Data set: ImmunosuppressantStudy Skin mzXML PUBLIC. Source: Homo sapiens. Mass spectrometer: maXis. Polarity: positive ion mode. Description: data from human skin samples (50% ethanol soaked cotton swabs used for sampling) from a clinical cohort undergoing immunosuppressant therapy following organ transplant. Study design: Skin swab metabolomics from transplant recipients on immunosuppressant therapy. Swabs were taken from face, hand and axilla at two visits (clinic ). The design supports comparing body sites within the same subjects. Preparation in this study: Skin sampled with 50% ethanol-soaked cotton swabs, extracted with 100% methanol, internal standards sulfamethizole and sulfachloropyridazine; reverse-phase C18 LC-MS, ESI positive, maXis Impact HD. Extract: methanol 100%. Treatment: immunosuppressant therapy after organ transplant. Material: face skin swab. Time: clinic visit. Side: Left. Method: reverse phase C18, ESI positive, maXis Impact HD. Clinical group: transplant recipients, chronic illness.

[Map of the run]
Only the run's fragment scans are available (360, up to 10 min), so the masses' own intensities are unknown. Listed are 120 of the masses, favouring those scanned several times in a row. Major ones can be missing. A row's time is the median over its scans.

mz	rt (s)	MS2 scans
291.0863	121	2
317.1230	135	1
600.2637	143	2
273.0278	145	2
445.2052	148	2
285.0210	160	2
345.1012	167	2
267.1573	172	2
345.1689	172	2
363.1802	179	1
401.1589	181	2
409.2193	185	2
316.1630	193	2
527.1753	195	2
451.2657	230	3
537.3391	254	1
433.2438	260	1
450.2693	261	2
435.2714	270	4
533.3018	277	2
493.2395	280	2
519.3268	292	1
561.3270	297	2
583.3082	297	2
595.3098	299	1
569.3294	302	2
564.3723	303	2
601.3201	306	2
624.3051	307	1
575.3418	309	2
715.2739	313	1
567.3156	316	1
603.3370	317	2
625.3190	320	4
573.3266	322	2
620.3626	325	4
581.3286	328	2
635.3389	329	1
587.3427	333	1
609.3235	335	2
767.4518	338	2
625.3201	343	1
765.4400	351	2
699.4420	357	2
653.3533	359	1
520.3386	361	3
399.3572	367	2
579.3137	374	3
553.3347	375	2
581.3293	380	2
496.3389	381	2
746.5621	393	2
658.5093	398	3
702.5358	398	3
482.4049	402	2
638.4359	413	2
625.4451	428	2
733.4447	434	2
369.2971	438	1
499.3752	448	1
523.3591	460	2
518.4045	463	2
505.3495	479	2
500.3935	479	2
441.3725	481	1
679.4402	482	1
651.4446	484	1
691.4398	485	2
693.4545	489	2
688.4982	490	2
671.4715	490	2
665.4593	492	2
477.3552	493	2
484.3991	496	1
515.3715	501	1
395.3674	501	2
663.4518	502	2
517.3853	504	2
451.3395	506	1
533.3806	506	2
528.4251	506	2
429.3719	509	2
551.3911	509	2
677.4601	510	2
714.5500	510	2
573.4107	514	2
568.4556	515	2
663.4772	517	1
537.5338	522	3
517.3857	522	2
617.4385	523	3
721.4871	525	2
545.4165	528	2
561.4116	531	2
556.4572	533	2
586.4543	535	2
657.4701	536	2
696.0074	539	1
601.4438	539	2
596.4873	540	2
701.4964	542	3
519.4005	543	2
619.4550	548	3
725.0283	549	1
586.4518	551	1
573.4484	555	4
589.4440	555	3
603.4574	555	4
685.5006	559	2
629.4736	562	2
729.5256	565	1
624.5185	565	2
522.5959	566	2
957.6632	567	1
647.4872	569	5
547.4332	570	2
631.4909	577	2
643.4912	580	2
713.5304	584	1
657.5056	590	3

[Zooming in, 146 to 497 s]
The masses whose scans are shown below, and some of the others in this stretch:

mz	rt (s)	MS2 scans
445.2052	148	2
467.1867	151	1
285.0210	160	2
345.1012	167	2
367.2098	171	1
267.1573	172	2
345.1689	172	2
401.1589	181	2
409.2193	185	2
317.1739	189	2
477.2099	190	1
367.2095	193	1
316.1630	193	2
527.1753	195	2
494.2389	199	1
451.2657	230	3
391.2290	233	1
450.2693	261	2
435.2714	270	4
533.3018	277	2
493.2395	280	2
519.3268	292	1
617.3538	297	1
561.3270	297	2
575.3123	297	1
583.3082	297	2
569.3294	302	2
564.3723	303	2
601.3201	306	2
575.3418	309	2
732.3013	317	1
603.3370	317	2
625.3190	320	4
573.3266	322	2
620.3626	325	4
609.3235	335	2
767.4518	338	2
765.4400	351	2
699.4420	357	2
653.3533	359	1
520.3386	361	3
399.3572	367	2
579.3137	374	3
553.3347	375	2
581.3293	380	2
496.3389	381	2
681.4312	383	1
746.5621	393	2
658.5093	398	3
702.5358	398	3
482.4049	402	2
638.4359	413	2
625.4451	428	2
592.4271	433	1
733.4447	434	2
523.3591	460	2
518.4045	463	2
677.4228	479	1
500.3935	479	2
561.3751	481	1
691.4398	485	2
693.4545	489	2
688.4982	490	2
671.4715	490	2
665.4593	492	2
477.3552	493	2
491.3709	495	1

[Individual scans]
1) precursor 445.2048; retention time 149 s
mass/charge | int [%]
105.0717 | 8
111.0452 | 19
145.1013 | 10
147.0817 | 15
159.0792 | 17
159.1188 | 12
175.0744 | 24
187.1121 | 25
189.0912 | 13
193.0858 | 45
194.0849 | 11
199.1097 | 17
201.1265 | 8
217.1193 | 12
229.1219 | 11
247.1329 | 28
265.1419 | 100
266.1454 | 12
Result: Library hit: OC1C(O)C(CO)OC(OC2CC3(C)COC(C)(C2)C3(O)C=CC(C)=CC(=O)O)C1O; C21H32O10; [M+H]+. No standard was run, so an isomer is possible.
Annotated peaks: 265.1419 C15H21O4+; 247.1329 C15H19O3+; 229.1219 C15H17O2+; 201.1265 C14H17O+; 193.0858 C11H13O3+; 189.0912 C12H13O2+; 187.1121 C13H15O+; 175.0744 C11H11O2+; 145.1013 C11H13+

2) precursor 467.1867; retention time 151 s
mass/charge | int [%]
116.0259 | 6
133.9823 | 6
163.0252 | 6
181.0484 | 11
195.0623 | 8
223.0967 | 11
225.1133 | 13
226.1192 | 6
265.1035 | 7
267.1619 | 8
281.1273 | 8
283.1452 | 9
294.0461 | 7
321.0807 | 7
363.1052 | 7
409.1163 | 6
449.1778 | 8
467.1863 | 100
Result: Elutes with scan 1, and the two masses fit one molecule, C21H32O10, as [M+H]+ there and [M+Na]+ here. That would make the ion C21H32NaO10+.
Annotated peaks: 467.1863 C21H32NaO10+ (precursor); 449.1778 C21H30NaO9+ (H2O lost); 265.1035 C12H18NaO5+; 225.1133 C12H17O4+; 223.0967 C12H15O4+; 195.0623 C8H12NaO4+; 181.0484 C9H9O4+

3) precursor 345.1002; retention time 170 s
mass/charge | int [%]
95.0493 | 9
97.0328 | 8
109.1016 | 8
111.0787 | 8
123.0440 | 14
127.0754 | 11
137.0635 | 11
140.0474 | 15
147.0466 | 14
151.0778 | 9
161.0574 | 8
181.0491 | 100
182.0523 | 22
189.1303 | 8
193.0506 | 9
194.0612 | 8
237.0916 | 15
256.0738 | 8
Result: By mass alone: 109.1016 C8H13+.

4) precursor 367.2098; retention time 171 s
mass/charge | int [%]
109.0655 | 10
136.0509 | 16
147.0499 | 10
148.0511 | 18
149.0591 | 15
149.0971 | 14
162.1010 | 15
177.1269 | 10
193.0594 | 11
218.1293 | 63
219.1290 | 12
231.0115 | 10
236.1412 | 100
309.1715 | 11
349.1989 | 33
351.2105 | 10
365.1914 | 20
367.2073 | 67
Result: Precursor loses H2O to 349.1989. By mass alone: 149.0971 C10H13O+, 109.0655 C7H9O+.

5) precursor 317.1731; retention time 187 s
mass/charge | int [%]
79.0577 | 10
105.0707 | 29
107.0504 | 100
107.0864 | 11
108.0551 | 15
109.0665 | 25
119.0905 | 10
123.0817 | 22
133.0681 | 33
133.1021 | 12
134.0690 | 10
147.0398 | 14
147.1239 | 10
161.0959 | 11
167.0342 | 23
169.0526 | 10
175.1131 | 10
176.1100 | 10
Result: Best ion formula, uncertain: C19H25O4+. A better scan would help confirm this.

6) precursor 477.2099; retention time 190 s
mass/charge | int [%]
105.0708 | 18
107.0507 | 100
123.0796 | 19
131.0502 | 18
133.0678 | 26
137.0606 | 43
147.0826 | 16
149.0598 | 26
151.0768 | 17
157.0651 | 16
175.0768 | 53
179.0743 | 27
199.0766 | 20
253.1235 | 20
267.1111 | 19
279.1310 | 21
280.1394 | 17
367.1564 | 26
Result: Ion formula C25H33O9+; adduct and structure open. A better scan would help confirm this.

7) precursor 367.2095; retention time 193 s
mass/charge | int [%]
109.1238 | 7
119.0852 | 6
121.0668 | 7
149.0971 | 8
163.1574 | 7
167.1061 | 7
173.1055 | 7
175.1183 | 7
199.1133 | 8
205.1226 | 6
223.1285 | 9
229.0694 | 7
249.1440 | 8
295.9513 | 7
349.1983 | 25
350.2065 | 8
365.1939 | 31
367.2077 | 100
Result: Best ion formula, uncertain: C18H32NaO6+. A better scan would help confirm this.

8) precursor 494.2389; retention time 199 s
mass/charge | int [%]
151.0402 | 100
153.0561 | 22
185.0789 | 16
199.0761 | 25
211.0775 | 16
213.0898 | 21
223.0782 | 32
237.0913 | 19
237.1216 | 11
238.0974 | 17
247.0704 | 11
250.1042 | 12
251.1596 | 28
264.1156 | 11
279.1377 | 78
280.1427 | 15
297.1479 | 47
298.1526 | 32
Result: Best ion formula, uncertain: C25H36NO9+. A better scan would help confirm this.

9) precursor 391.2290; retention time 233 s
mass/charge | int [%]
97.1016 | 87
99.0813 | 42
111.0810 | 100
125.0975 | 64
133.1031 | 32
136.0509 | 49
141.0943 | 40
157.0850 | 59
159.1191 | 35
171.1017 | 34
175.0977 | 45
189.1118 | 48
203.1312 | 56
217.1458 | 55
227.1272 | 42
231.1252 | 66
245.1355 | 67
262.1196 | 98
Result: Tentatively Lubiprostone, CCCCC(F)(F)C1(O)CCC2C(CC(=O)C2CCCCCCC(=O)O)O1 (C20H32F2O5, [M+H]+). (p = 0.56).
Annotated peaks: 245.1355 C13H19F2O2+; 227.1272 C12H19O4+; 189.1118 C9H17O4+; 175.0977 C8H15O4+; 171.1017 C9H15O3+; 157.0850 C8H13O3+; 136.0509 C8H8O2+•; 133.1031 C7H14FO+; 111.0810 C7H11O+; 99.0813 C6H11O+; 97.1016 C7H13+
Ranked candidates for C20H32F2O5 [M+H]+: 0.56 Lubiprostone, CCCCC(F)(F)C1(O)CCC2C(CC(=O)C2CCCCCCC(=O)O)O1; 0.44 none of these

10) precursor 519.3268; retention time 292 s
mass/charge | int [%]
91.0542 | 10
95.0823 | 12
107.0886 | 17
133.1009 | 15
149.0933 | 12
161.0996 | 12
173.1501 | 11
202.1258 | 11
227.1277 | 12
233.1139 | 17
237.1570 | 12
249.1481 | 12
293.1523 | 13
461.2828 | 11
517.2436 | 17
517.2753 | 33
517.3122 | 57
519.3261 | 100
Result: By mass alone: 133.1009 C10H13+, 91.0542 C7H7+.

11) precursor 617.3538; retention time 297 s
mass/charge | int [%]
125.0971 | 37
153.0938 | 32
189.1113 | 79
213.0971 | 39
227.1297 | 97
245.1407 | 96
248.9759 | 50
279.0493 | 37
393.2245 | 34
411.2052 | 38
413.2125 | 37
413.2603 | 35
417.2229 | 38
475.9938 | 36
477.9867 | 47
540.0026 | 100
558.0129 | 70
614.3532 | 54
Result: By mass alone: 125.0971 C8H13O+.

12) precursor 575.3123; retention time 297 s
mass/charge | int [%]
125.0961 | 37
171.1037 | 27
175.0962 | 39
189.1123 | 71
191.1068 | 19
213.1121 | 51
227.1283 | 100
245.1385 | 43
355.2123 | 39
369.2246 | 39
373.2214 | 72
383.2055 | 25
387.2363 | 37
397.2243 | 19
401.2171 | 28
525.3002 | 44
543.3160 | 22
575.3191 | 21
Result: Unknown.

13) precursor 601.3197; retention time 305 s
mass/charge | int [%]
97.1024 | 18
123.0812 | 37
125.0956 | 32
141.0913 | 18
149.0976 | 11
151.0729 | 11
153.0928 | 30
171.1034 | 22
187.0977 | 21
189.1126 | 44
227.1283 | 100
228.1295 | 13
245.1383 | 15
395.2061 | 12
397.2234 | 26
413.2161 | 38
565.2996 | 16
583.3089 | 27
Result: Likely formula C30H48O12 ([M+H]+, ion C30H49O12+). (p = 0.89).
Annotated peaks: 583.3089 C30H47O11+ (H2O lost); 565.2996 C30H45O10+ (2 H2O lost); 413.2161 C21H33O8+; 397.2234 C21H33O7+; 395.2061 C21H31O7+; 245.1383 C12H21O5+; 227.1283 C12H19O4+; 189.1126 C9H17O4+; 187.0977 C9H15O4+; 141.0913 C8H13O2+; 125.0956 C8H13O+; 123.0812 C8H11O+

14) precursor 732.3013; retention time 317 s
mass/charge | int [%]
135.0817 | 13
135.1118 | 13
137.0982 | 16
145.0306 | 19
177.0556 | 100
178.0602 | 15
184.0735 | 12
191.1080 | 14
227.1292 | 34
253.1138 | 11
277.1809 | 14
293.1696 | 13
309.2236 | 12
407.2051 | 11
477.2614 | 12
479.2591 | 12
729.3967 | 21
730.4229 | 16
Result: Best ion formula, uncertain: C40H46NO12+. (p = 0.52).
Annotated peaks: 479.2591 C33H35O3+; 477.2614 C30H37O5+; 407.2051 C22H31O7+; 277.1809 C17H25O3+; 227.1292 C12H19O4+; 191.1080 C12H15O2+; 177.0556 C10H9O3+
Ranked candidates for C40H42O12 [M+NH4]+: 0.08 COc1cc(C=CC(=O)OCC(Cc2ccc(O)c(OC)c2)C(COC(=O)C=Cc2ccc(O)c(OC)c2)Cc2ccc(O)c(OC)c2)ccc1O; 0.04 COc1cc(C=CC(=O)Oc2ccc(CC(CO)C(CO)Cc3ccc(OC(=O)C=Cc4ccc(O)c(OC)c4)c(OC)c3)cc2OC)ccc1O; 0.03 carolignan Y, COc1cc(C=CC(=O)OCCCc2ccc(OC(COC(=O)C=Cc3ccc(O)cc3)C(OC)c3ccc(O)c(OC)c3)c(OC)c2)ccc1O; 0.85 none of these

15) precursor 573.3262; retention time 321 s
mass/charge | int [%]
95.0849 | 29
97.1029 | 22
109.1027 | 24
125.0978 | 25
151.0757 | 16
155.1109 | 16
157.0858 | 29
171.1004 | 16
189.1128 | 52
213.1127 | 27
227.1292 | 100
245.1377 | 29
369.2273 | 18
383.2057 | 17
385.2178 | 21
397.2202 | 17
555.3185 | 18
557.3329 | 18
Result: Precursor loses H2O to 555.3185. By mass alone: 95.0849 C7H11+.

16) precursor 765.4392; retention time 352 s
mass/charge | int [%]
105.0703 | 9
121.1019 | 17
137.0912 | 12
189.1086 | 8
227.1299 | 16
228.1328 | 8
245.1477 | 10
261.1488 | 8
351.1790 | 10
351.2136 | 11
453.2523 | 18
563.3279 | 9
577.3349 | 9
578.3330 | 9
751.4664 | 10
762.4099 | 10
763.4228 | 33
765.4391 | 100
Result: By mass alone: 121.1019 C9H13+, 105.0703 C8H9+.

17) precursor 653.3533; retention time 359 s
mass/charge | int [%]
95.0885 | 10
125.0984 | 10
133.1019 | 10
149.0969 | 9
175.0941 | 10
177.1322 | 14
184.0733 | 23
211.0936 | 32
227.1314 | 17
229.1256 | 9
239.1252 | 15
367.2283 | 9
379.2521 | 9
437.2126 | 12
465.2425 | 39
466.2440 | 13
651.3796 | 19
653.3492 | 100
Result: By mass alone: 149.0969 C10H13O+, 133.1019 C10H13+.

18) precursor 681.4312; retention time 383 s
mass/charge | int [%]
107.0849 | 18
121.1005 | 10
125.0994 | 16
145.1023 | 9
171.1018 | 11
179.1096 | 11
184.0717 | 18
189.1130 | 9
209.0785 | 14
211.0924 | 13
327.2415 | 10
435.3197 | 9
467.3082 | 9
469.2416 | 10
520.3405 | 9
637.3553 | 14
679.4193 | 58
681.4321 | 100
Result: By mass alone: 121.1005 C9H13+, 107.0849 C8H11+.

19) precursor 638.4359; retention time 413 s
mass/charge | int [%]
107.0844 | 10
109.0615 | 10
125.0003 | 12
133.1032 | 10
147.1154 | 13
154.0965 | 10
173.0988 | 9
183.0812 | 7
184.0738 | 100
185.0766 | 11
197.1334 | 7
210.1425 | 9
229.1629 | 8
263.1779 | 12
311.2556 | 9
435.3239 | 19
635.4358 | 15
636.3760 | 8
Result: Best ion formula, uncertain: C32H65NO9P+. A better scan would help confirm this. (p = 0.90).
Annotated peaks: 435.3239 C23H48O5P+; 197.1334 C15H17+; 184.0738 C5H15NO4P+; 183.0812 C13H11O+; 125.0003 C2H6O4P+

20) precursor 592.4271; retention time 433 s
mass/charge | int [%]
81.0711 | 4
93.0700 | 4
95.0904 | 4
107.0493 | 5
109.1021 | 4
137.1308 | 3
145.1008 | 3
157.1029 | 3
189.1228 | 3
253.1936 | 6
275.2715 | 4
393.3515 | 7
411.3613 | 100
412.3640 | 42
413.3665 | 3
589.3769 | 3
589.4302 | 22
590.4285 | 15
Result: Best ion formula, uncertain: C35H59O7+. The selected precursor is its M+1 isotope peak. (p = 0.74)

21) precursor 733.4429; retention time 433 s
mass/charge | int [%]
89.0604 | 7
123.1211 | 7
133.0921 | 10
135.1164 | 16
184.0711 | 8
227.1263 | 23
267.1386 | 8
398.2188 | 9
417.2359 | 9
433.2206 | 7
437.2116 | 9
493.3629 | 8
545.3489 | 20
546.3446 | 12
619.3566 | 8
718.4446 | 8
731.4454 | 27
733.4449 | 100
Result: By mass alone: 135.1164 C10H15+, 89.0604 C4H9O2+.

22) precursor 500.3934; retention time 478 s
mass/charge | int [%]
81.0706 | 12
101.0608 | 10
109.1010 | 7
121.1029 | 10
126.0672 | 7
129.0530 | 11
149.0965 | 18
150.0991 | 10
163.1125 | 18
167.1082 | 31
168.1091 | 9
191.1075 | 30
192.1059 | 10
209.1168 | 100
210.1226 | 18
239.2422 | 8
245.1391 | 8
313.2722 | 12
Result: Best ion formula, uncertain: C28H54NO6+. A better scan would help confirm this. (p = 0.85).
Annotated peaks: 313.2722 C19H37O3+; 245.1391 C12H21O5+; 209.1168 C12H17O3+; 191.1075 C12H15O2+; 163.1125 C11H15O+; 149.0965 C10H13O+; 109.1010 C8H13+; 81.0706 C6H9+

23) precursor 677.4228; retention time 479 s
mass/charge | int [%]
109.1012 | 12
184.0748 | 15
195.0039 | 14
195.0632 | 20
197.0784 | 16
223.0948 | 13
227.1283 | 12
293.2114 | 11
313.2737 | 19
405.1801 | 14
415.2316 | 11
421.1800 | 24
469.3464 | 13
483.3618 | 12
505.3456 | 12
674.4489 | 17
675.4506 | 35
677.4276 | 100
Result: By mass alone: 109.1012 C8H13+.

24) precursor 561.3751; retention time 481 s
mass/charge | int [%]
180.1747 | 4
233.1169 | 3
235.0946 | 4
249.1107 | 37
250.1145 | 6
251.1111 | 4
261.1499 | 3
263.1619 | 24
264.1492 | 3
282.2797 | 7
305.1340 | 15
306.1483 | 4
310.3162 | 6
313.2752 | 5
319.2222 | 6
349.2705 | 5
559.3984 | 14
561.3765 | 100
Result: Best ion formula, uncertain: C31H54NaO7+. A better scan would help confirm this. (p = 0.73).
Annotated peaks: 561.3765 C31H54NaO7+ (precursor); 349.2705 C20H38NaO3+; 313.2752 C19H37O3+; 263.1619 C14H24NaO3+; 261.1499 C16H21O3+; 251.1111 C10H19O7+; 235.0946 C11H16NaO4+; 233.1169 C14H17O3+

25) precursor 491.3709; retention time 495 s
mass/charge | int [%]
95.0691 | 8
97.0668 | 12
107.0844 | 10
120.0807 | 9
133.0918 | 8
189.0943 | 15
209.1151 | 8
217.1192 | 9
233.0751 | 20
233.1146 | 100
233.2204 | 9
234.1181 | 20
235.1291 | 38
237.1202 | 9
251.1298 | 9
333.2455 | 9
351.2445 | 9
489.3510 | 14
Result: By mass alone: 120.0807 C8H10N+.

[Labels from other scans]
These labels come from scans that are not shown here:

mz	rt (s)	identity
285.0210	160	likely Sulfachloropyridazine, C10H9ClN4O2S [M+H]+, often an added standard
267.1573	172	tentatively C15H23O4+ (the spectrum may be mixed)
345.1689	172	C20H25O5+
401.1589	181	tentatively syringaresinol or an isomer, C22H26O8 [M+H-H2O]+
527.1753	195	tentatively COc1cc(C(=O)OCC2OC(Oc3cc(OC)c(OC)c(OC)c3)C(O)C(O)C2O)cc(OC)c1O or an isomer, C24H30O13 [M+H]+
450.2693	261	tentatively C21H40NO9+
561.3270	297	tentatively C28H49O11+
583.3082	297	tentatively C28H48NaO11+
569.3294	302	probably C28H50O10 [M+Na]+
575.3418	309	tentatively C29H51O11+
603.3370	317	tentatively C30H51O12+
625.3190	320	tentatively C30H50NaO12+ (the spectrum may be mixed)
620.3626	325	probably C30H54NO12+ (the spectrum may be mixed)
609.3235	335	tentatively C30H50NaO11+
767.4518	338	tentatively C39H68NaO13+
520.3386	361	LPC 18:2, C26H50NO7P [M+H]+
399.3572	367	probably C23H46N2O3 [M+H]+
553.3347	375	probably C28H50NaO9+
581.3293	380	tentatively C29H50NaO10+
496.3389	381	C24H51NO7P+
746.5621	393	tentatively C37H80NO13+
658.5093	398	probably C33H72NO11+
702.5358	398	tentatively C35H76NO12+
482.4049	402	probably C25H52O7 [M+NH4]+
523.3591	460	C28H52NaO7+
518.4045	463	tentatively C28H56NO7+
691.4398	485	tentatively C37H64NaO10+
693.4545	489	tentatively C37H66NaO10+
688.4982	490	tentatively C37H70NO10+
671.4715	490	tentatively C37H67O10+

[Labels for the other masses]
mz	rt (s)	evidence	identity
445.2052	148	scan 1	putatively CC(C=CC1(O)C2(C)COC1(C)CC(OC1OC(CO)C(O)C(O)C1O)C2)=CC(=O)O or an isomer, C21H32O10 [M+H]+
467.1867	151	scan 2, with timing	probably [M+Na]+ of the molecule that gives 445.2052 (C21H32O10)
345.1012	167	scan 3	unknown
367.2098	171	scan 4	unknown
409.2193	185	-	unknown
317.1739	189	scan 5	tentatively C19H25O4+
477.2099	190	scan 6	probably C25H33O9+
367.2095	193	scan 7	tentatively C18H32NaO6+
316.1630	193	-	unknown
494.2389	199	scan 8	tentatively C25H36NO9+
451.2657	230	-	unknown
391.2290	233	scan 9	tentatively Lubiprostone, C20H32F2O5 [M+H]+
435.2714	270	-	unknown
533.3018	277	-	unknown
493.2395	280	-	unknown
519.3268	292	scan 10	unknown
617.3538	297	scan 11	unknown
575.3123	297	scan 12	unknown
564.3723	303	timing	probably [M+NH4]+ of the molecule that gives 569.3294 (C28H50O10)
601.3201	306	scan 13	probably C30H48O12 [M+H]+
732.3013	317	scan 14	tentatively C40H46NO12+
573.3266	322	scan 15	unknown
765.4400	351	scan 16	unknown
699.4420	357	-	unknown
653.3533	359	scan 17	unknown
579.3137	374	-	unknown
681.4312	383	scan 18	unknown
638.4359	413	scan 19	tentatively C32H65NO9P+
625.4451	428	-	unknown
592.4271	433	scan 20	perhaps an isotope peak of C35H59O7+
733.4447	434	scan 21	unknown
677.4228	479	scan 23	unknown
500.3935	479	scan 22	tentatively C28H54NO6+
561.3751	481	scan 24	tentatively C31H54NaO7+
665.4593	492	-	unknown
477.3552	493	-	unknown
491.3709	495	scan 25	unknown

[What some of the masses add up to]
- At 148 s, 2 masses probably come from one molecule, putatively CC(C=CC1(O)C2(C)COC1(C)CC(OC1OC(CO)C(O)C(O)C1O)C2)=CC(=O)O or an isomer (C21H32O10): 445.2052 [M+H]+ and 467.1867 [M+Na]+.
- At 302 s, 2 masses probably come from one molecule, C28H50O10: 569.3294 [M+Na]+ and 564.3723 [M+NH4]+.